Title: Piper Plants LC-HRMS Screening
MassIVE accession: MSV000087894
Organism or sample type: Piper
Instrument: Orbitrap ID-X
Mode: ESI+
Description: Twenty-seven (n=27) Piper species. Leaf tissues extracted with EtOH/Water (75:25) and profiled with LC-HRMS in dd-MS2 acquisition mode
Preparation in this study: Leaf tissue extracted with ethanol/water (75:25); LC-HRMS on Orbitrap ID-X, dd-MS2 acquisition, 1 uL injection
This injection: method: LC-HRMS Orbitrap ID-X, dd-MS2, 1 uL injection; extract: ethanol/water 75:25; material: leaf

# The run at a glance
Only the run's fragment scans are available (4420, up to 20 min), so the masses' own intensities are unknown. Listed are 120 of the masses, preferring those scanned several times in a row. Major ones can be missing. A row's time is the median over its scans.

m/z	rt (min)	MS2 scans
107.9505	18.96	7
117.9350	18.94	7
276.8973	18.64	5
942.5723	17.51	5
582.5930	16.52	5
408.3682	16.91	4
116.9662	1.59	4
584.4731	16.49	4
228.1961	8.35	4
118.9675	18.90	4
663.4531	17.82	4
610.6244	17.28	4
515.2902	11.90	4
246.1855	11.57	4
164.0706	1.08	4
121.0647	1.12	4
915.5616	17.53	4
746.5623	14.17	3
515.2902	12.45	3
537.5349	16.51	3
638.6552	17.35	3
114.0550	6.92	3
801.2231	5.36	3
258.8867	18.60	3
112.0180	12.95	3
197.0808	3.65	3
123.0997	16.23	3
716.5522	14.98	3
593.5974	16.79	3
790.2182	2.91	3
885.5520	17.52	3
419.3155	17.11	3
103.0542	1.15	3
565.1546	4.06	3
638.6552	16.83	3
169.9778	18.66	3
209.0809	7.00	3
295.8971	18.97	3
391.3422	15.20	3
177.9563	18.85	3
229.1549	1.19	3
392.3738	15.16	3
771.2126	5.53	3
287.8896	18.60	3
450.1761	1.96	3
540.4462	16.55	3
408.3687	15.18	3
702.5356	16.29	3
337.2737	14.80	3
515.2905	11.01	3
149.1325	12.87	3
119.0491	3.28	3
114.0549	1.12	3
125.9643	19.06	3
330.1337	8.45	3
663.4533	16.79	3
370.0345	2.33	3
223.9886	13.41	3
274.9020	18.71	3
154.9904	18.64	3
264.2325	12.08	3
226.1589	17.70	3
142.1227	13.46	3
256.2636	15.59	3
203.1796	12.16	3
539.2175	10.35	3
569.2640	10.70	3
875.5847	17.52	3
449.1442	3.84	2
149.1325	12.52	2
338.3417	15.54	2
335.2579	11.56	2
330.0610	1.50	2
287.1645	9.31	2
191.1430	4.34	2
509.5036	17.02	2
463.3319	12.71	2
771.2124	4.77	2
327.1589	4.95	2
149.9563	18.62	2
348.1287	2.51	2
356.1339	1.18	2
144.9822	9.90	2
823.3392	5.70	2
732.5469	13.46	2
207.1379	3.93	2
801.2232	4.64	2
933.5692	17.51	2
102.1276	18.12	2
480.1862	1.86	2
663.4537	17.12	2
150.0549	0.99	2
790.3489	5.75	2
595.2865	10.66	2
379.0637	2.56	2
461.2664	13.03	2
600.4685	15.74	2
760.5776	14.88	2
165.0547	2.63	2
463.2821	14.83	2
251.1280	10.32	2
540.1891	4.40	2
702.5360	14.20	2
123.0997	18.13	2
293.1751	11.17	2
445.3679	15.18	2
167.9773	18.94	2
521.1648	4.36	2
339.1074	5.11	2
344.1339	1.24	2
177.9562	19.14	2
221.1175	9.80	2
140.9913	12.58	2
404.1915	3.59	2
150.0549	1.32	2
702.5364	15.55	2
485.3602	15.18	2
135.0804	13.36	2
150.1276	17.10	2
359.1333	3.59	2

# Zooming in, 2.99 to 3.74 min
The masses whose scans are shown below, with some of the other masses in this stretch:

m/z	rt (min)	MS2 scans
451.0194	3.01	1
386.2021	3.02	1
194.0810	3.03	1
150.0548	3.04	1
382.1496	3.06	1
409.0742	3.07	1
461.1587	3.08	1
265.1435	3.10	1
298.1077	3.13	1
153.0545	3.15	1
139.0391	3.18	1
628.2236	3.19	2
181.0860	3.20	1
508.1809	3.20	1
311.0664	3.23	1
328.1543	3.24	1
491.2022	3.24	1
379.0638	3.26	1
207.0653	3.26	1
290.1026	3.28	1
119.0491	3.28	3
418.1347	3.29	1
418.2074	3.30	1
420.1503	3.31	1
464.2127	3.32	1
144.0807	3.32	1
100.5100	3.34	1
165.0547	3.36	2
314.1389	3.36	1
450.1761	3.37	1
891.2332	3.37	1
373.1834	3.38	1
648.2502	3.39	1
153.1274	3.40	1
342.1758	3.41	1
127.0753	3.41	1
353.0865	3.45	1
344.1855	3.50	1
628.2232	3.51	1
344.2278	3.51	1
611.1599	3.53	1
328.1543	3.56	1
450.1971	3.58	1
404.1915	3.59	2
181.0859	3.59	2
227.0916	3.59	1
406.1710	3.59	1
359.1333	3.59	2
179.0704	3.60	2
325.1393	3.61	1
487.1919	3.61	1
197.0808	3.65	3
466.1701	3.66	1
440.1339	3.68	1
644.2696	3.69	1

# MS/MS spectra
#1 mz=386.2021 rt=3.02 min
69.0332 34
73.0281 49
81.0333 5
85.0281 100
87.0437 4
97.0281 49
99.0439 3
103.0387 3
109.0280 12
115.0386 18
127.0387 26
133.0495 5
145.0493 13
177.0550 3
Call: C15H32NO10+; most likely C15H28O10 as [M+NH4]+. No structure assigned.
Peak formulas, by exact mass: 69.0332: C4H5O+; 73.0281: C3H5O2+; 81.0333: C5H5O+; 85.0281: C4H5O2+; 87.0437: C4H7O2+; 97.0281: C5H5O2+; 109.0280: C6H5O2+; 115.0386: C5H7O3+; 127.0387: C6H7O3+; 133.0495: C5H9O4+; 145.0493: C6H9O4+

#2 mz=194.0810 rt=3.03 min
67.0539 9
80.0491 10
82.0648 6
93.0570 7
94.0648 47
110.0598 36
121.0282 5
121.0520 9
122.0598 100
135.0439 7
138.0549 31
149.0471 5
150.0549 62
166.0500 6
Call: Composition C10H12NO3+; not identified further.
Peak formulas, by exact mass: 67.0539: C5H7+; 80.0491: C5H6N+; 82.0648: C5H8N+; 94.0648: C6H8N+; 110.0598: C6H8NO+ (C4H4O2 lost); 121.0282: C7H5O2+ (C3H7NO lost); 122.0598: C7H8NO+ (C3H4O2 lost); 135.0439: C8H7O2+ (C2H5NO lost); 138.0549: C7H8NO2+ (C3H4O lost); 150.0549: C8H8NO2+ (C2H4O lost); 166.0500: C8H8NO3+ (C2H4 lost)

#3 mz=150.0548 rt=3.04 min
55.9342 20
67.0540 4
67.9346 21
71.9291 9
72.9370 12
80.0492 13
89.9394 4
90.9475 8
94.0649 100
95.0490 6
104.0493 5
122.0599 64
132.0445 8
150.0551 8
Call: Composition C8H8NO2+; not identified further.
Peak formulas, by exact mass: 80.0492: C5H6N+ (C3H2O2 lost); 94.0649: C6H8N+ (C2O2 lost); 95.0490: C6H7O+ (C2HNO lost); 104.0493: C7H6N+ (CH2O2 lost); 122.0599: C7H8NO+ (CO lost); 132.0445: C8H6NO+ (H2O lost); 150.0551: C8H8NO2+ precursor

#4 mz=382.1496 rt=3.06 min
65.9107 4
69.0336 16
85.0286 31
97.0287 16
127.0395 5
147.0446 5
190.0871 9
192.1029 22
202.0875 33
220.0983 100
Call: Best ion formula, uncertain: C18H24NO8+.

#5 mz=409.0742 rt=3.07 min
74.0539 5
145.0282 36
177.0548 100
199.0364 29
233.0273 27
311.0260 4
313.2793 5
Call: Likely O-Feruloylgalactaric acid, COc1cc(C=CC(=O)OC(C(=O)O)C(O)C(O)C(O)C(=O)O)ccc1O (C16H18O11, [M+Na]+). Likely class: Organooxygen compounds.
Peak formulas, by exact mass: 145.0282: C9H5O2+; 177.0548: C10H9O3+ feruloyl acylium; 199.0364: C10H8NaO3+; 233.0273: C6H10NaO8+
Structure candidates for C16H18O11 [M+Na]+, most likely first: O-Feruloylgalactaric acid, COc1cc(C=CC(=O)OC(C(=O)O)C(O)C(O)C(O)C(=O)O)ccc1O: 84%; not listed: 16%

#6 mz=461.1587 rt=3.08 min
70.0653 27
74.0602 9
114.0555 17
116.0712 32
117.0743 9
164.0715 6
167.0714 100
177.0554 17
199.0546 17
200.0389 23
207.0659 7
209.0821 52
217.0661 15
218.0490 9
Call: By mass alone: 74.0602 C3H8NO+, 70.0653 C4H8N+. Often a marker: 70.0653 (proline immonium); isomers are possible.

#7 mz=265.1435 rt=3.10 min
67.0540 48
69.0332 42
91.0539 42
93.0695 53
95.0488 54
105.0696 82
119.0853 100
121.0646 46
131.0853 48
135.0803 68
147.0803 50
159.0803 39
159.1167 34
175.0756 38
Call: Composition C15H21O4+; not identified further.
Peak formulas, by exact mass: 67.0540: C5H7+; 69.0332: C4H5O+; 91.0539: C7H7+; 93.0695: C7H9+; 95.0488: C6H7O+; 105.0696: C8H9+; 119.0853: C9H11+; 121.0646: C8H9O+; 131.0853: C10H11+; 135.0803: C9H11O+; 147.0803: C10H11O+; 159.0803: C11H11O+; 159.1167: C12H15+; 175.0756: C11H11O2+ (C4H10O2 lost)

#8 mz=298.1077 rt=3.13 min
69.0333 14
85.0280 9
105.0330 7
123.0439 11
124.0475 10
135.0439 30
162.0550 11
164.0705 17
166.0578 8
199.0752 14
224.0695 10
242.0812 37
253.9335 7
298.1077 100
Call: Level 4: C17H15NO4 | [M+H]+.
Peak formulas, by exact mass: 69.0333: C4H5O+; 85.0280: C4H5O2+; 105.0330: C7H5O+; 123.0439: C7H7O2+; 135.0439: C8H7O2+; 162.0550: C9H8NO2+; 164.0705: C9H10NO2+; 199.0752: C13H11O2+ (C4H5NO2 lost); 224.0695: C14H10NO2+ (C3H6O2 lost); 242.0812: C14H12NO3+ (C3H4O lost); 298.1077: C17H16NO4+ precursor

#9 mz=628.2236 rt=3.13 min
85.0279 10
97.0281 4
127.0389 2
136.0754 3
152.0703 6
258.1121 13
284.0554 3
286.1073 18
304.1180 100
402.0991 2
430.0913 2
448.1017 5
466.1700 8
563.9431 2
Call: C28H38NO15+; most likely C28H37NO15 as [M+H]+. No structure assigned.
Peak formulas, by exact mass: 85.0279: C4H5O2+; 97.0281: C5H5O2+; 152.0703: C8H10NO2+; 258.1121: C15H16NO3+; 286.1073: C16H16NO4+; 304.1180: C16H18NO5+; 466.1700: C22H28NO10+

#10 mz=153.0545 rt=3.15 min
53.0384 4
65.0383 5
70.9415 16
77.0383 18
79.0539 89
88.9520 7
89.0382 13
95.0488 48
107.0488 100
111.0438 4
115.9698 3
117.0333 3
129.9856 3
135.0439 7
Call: Composition C8H9O3+; not identified further.
Peak formulas, by exact mass: 65.0383: C5H5+ (C3H4O3 lost); 77.0383: C6H5+ (C2H4O3 lost); 79.0539: C6H7+ (C2H2O3 lost); 89.0382: C7H5+ (CH2O2 + H2O lost); 95.0488: C6H7O+ (C2H2O2 lost); 107.0488: C7H7O+ (CH2O2 lost); 111.0438: C6H7O2+ (C2H2O lost); 135.0439: C8H7O2+ (H2O lost)

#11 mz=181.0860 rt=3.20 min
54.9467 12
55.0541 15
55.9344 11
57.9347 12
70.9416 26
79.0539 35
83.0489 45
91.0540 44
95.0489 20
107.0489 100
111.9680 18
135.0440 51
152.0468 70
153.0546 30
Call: C10H13O3+; most likely C10H12O3 as [M+H]+. No structure assigned.
Peak formulas, by exact mass: 55.0541: C4H7+; 79.0539: C6H7+; 83.0489: C5H7O+ (C5H6O2 lost); 91.0540: C7H7+ (C3H6O3 lost); 95.0489: C6H7O+ (C4H6O2 lost); 107.0489: C7H7O+ (C3H6O2 lost); 135.0440: C8H7O2+ (C2H6O lost); 152.0468: C8H8O3+•; 153.0546: C8H9O3+ (C2H4 lost)

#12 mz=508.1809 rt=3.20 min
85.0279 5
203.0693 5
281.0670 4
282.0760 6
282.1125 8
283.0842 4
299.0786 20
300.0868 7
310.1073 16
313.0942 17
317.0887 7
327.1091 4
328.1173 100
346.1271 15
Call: C24H30NO11+; most likely C24H29NO11 as [M+H]+. No structure assigned.
Peak formulas, by exact mass: 85.0279: C4H5O2+; 203.0693: C12H11O3+; 282.0760: C16H12NO4+; 282.1125: C17H16NO3+; 299.0786: C16H13NO5+•; 300.0868: C16H14NO5+; 310.1073: C18H16NO4+; 313.0942: C17H15NO5+•; 328.1173: C18H18NO5+; 346.1271: C18H20NO6+

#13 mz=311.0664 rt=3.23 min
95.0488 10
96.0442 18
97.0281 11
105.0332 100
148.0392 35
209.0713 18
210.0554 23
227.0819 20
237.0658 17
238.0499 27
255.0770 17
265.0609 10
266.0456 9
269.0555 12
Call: C16H11N2O5+; most likely C16H10N2O5 as [M+H]+. No structure assigned.
Peak formulas, by exact mass: 97.0281: C5H5O2+; 105.0332: C7H5O+; 148.0392: C8H6NO2+; 209.0713: C13H9N2O+; 210.0554: C13H8NO2+; 227.0819: C13H11N2O2+ (C3O3 lost); 237.0658: C14H9N2O2+ (C2H2O3 lost); 238.0499: C14H8NO3+ (C2H3NO2 lost); 255.0770: C14H11N2O3+ (C2O2 lost); 265.0609: C15H9N2O3+ (CH2O2 lost); 269.0555: C14H9N2O4+ (C2H2O lost)

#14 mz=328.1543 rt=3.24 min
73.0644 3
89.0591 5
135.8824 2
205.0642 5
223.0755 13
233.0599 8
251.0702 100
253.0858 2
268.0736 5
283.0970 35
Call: Composition C19H22NO4+; not identified further.
Peak formulas, by exact mass: 223.0755: C15H11O2+; 233.0599: C16H9O2+; 251.0702: C16H11O3+; 283.0970: C17H15O4+ (C2H7N lost)

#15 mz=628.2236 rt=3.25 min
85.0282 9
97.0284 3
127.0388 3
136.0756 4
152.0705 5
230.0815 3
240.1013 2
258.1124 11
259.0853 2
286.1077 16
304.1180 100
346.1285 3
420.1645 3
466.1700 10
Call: Composition C28H38NO15+; not identified further.
Peak formulas, by exact mass: 85.0282: C4H5O2+; 136.0756: C8H10NO+; 152.0705: C8H10NO2+; 258.1124: C15H16NO3+; 286.1077: C16H16NO4+; 304.1180: C16H18NO5+; 466.1700: C22H28NO10+

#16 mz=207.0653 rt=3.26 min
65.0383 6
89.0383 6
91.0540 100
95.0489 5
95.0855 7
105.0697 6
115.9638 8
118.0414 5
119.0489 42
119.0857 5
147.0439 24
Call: Composition C11H11O4+; not identified further. Likely class: Cinnamic acids and derivatives.
Peak formulas, by exact mass: 65.0383: C5H5+; 89.0383: C7H5+; 91.0540: C7H7+; 95.0489: C6H7O+; 105.0697: C8H9+; 119.0489: C8H7O+ (C3H4O3 lost); 119.0857: C9H11+ (C2O4 lost); 147.0439: C9H7O2+ (C2H4O2 lost)

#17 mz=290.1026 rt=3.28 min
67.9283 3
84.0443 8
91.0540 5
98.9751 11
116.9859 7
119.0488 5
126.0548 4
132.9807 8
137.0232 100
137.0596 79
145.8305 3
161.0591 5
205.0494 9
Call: Composition C15H16NO5+; not identified further.
Peak formulas, by exact mass: 84.0443: C4H6NO+; 91.0540: C7H7+; 119.0488: C8H7O+; 126.0548: C6H8NO2+; 137.0232: C7H5O3+; 137.0596: C8H9O2+; 161.0591: C10H9O2+; 205.0494: C11H9O4+ (C4H7NO lost)

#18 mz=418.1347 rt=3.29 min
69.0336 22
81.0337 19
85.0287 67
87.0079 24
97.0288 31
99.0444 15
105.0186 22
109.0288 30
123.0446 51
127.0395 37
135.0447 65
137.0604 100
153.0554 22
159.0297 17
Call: C17H24NO11+; most likely C17H20O11 as [M+NH4]+. No structure assigned.
Peak formulas, by exact mass: 69.0336: C4H5O+; 81.0337: C5H5O+; 85.0287: C4H5O2+; 87.0079: C3H3O3+; 97.0288: C5H5O2+; 99.0444: C5H7O2+; 105.0186: C3H5O4+; 109.0288: C6H5O2+; 123.0446: C7H7O2+; 127.0395: C6H7O3+; 135.0447: C8H7O2+; 137.0604: C8H9O2+
Structure candidates for C17H20O11 [M+NH4]+, most likely first: O=C(O)CC(=O)OCC1OC2OCC(c3ccc(O)c(O)c3)OC2C(O)C1O (in silico): 14%; not listed: 86%

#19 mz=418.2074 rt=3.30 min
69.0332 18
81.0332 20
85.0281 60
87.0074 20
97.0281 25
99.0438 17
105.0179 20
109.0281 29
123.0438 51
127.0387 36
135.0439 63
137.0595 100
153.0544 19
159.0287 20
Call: C19H32NO9+; most likely C19H28O9 as [M+NH4]+. No structure assigned.
Peak formulas, by exact mass: 69.0332: C4H5O+; 81.0332: C5H5O+; 85.0281: C4H5O2+; 87.0074: C3H3O3+; 97.0281: C5H5O2+; 99.0438: C5H7O2+; 105.0179: C3H5O4+; 109.0281: C6H5O2+; 123.0438: C7H7O2+; 127.0387: C6H7O3+; 135.0439: C8H7O2+; 137.0595: C8H9O2+; 153.0544: C8H9O3+; 159.0287: C6H7O5+

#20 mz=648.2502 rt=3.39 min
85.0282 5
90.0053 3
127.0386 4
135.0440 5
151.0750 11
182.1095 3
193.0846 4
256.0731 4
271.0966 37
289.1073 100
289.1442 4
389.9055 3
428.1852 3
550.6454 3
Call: C28H42NO16+; most likely C28H38O16 as [M+NH4]+. No structure assigned.
Peak formulas, by exact mass: 85.0282: C4H5O2+; 135.0440: C8H7O2+; 151.0750: C9H11O2+; 271.0966: C16H15O4+; 289.1073: C16H17O5+

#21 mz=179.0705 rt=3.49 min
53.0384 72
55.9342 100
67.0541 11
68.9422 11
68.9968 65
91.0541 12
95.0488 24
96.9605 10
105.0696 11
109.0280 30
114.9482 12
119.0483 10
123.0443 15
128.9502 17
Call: Composition C10H11O3+; not identified further.
Peak formulas, by exact mass: 53.0384: C4H5+; 67.0541: C5H7+; 68.9968: C3HO2+; 91.0541: C7H7+ (C3H4O3 lost); 95.0488: C6H7O+ (C4H4O2 lost); 105.0696: C8H9+ (C2H2O3 lost); 109.0280: C6H5O2+ (C4H6O lost); 119.0483: C8H7O+ (C2H4O2 lost); 123.0443: C7H7O2+ (C3H4O lost)

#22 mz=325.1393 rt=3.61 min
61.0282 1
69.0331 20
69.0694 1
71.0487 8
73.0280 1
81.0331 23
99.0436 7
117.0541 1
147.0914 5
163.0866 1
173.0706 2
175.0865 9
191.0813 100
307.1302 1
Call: Likely Quinoxalinedione + 2Methyl +, Cc1cc2[nH]c(=O)c(=O)n(CC(O)C(O)C(O)CO)c2cc1C (C15H20N2O6, [M+H]+). Likely class: Diazanaphthalenes.
Peak formulas, by exact mass: 69.0331: C4H5O+; 71.0487: C4H7O+; 81.0331: C5H5O+; 99.0436: C5H7O2+; 147.0914: C9H11N2+; 175.0865: C10H11N2O+; 191.0813: C10H11N2O2+ (piece *n1c(=O)c(=O)[nH]c2cc(C)c(C)cc21)
Structure candidates for C15H20N2O6 [M+H]+, most likely first: Quinoxalinedione + 2Methyl +, Cc1cc2[nH]c(=O)c(=O)n(CC(O)C(O)C(O)CO)c2cc1C: 83%; not listed: 17%

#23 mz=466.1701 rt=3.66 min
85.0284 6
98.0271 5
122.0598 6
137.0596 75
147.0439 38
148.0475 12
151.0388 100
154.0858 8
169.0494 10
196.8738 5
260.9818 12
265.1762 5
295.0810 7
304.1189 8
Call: Composition C22H28NO10+; not identified further. Likely class: Tannins.
Peak formulas, by exact mass: 85.0284: C4H5O2+; 122.0598: C7H8NO+; 137.0596: C8H9O2+; 147.0439: C9H7O2+; 151.0388: C8H7O3+; 154.0858: C8H12NO2+; 169.0494: C8H9O4+; 295.0810: C14H15O7+

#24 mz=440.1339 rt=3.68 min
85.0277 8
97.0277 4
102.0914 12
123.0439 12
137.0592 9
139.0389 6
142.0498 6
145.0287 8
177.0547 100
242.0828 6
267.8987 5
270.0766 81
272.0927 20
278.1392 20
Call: By mass alone: 142.0498 C6H8NO3+, 139.0389 C7H7O3+, 123.0439 C7H7O2+, 102.0914 C5H12NO+, 85.0277 C4H5O2+.

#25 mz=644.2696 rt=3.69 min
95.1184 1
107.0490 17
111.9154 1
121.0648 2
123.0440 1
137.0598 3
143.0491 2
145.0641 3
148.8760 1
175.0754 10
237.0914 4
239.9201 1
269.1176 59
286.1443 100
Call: Ranked ion formulas (unconfirmed): C33H42NO12+ 0.54. If C33H42NO12+: assigned ions: 286.1443 C17H20NO3+, 269.1176 C17H17O3+, 175.0754 C11H11O2+, 107.0490 C7H7O+.

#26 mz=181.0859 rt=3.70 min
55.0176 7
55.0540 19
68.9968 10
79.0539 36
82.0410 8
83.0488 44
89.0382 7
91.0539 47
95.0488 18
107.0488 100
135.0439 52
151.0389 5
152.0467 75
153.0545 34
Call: Composition C10H13O3+; not identified further.
Peak formulas, by exact mass: 55.0176: C3H3O+; 55.0540: C4H7+; 68.9968: C3HO2+; 79.0539: C6H7+; 83.0488: C5H7O+ (C5H6O2 lost); 89.0382: C7H5+ (C3H8O3 lost); 91.0539: C7H7+ (C3H6O3 lost); 95.0488: C6H7O+ (C4H6O2 lost); 107.0488: C7H7O+ (C3H6O2 lost); 135.0439: C8H7O2+ (C2H6O lost); 151.0389: C8H7O3+ (C2H6 lost); 152.0467: C8H8O3+•; 153.0545: C8H9O3+ (C2H4 lost)

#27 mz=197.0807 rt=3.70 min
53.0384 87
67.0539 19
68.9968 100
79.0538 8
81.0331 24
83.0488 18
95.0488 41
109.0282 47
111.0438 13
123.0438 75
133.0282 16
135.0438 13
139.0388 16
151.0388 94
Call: Composition C10H13O4+; not identified further.
Peak formulas, by exact mass: 53.0384: C4H5+; 67.0539: C5H7+; 68.9968: C3HO2+; 79.0538: C6H7+; 81.0331: C5H5O+; 83.0488: C5H7O+; 95.0488: C6H7O+; 109.0282: C6H5O2+ (C4H8O2 lost); 111.0438: C6H7O2+ (C4H6O2 lost); 123.0438: C7H7O2+ (C3H6O2 lost); 133.0282: C8H5O2+; 135.0438: C8H7O2+ (C2H6O2 lost); 139.0388: C7H7O3+ (C3H6O lost); 151.0388: C8H7O3+ (C2H6O lost)

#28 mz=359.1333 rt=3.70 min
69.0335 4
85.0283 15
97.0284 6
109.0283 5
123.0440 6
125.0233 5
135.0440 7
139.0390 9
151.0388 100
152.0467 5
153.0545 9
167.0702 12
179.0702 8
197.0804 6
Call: C16H23O9+; most likely C16H22O9 as [M+H]+. No structure assigned.
Peak formulas, by exact mass: 69.0335: C4H5O+; 85.0283: C4H5O2+; 97.0284: C5H5O2+; 109.0283: C6H5O2+; 123.0440: C7H7O2+; 125.0233: C6H5O3+; 135.0440: C8H7O2+; 139.0390: C7H7O3+; 151.0388: C8H7O3+; 153.0545: C8H9O3+; 167.0702: C9H11O3+; 179.0702: C10H11O3+; 197.0804: C10H13O4+
Structure candidates for C16H22O9 [M+H]+, most likely first: sweroside, C=CC1C(OC2OC(CO)C(O)C(O)C2O)OC=C2C(=O)OCCC21: 38%; not listed: 62%

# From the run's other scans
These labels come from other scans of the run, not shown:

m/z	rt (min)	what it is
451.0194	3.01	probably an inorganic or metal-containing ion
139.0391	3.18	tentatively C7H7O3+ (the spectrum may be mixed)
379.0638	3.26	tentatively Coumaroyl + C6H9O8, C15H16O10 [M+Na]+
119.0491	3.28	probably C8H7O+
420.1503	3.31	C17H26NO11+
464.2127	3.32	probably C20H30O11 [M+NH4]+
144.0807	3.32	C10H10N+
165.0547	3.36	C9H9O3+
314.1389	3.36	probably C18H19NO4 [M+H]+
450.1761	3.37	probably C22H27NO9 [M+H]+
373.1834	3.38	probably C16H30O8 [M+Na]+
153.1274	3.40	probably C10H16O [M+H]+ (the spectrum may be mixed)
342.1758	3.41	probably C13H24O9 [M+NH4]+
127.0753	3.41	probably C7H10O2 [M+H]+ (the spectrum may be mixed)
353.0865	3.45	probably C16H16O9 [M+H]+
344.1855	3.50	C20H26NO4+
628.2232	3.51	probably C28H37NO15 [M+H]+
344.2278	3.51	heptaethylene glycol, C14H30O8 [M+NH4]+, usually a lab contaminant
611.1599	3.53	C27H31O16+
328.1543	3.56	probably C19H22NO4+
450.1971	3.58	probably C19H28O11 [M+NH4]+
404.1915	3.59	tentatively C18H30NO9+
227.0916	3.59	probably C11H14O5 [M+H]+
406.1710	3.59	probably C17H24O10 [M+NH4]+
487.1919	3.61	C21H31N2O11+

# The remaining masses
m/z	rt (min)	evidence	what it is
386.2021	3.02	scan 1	probably C15H28O10 [M+NH4]+
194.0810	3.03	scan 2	C10H12NO3+
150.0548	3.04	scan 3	C8H8NO2+
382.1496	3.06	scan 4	tentatively C18H24NO8+
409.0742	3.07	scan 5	likely O-Feruloylgalactaric acid, C16H18O11 [M+Na]+
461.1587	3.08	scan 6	not assigned
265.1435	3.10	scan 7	C15H21O4+
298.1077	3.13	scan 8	probably C17H15NO4 [M+H]+
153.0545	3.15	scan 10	C8H9O3+
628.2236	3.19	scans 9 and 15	probably C28H37NO15 [M+H]+
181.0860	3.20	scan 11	probably C10H12O3 [M+H]+
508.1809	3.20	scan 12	probably C24H29NO11 [M+H]+
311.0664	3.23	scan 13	probably C16H10N2O5 [M+H]+
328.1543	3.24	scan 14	C19H22NO4+
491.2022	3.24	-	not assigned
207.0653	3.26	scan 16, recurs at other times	C11H11O4+ (perhaps background, or a peak's tail)
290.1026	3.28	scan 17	C15H16NO5+
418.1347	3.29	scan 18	probably C17H20O11 [M+NH4]+
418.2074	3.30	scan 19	probably C19H28O9 [M+NH4]+
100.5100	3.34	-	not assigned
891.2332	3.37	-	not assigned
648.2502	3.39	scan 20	probably C28H38O16 [M+NH4]+
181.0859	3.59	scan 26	C10H13O3+
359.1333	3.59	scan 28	probably C16H22O9 [M+H]+
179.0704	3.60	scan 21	C10H11O3+
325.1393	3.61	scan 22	likely Quinoxalinedione + 2Methyl +, C15H20N2O6 [M+H]+
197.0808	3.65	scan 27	C10H13O4+
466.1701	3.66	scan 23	C22H28NO10+
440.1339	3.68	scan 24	not assigned
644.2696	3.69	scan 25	not assigned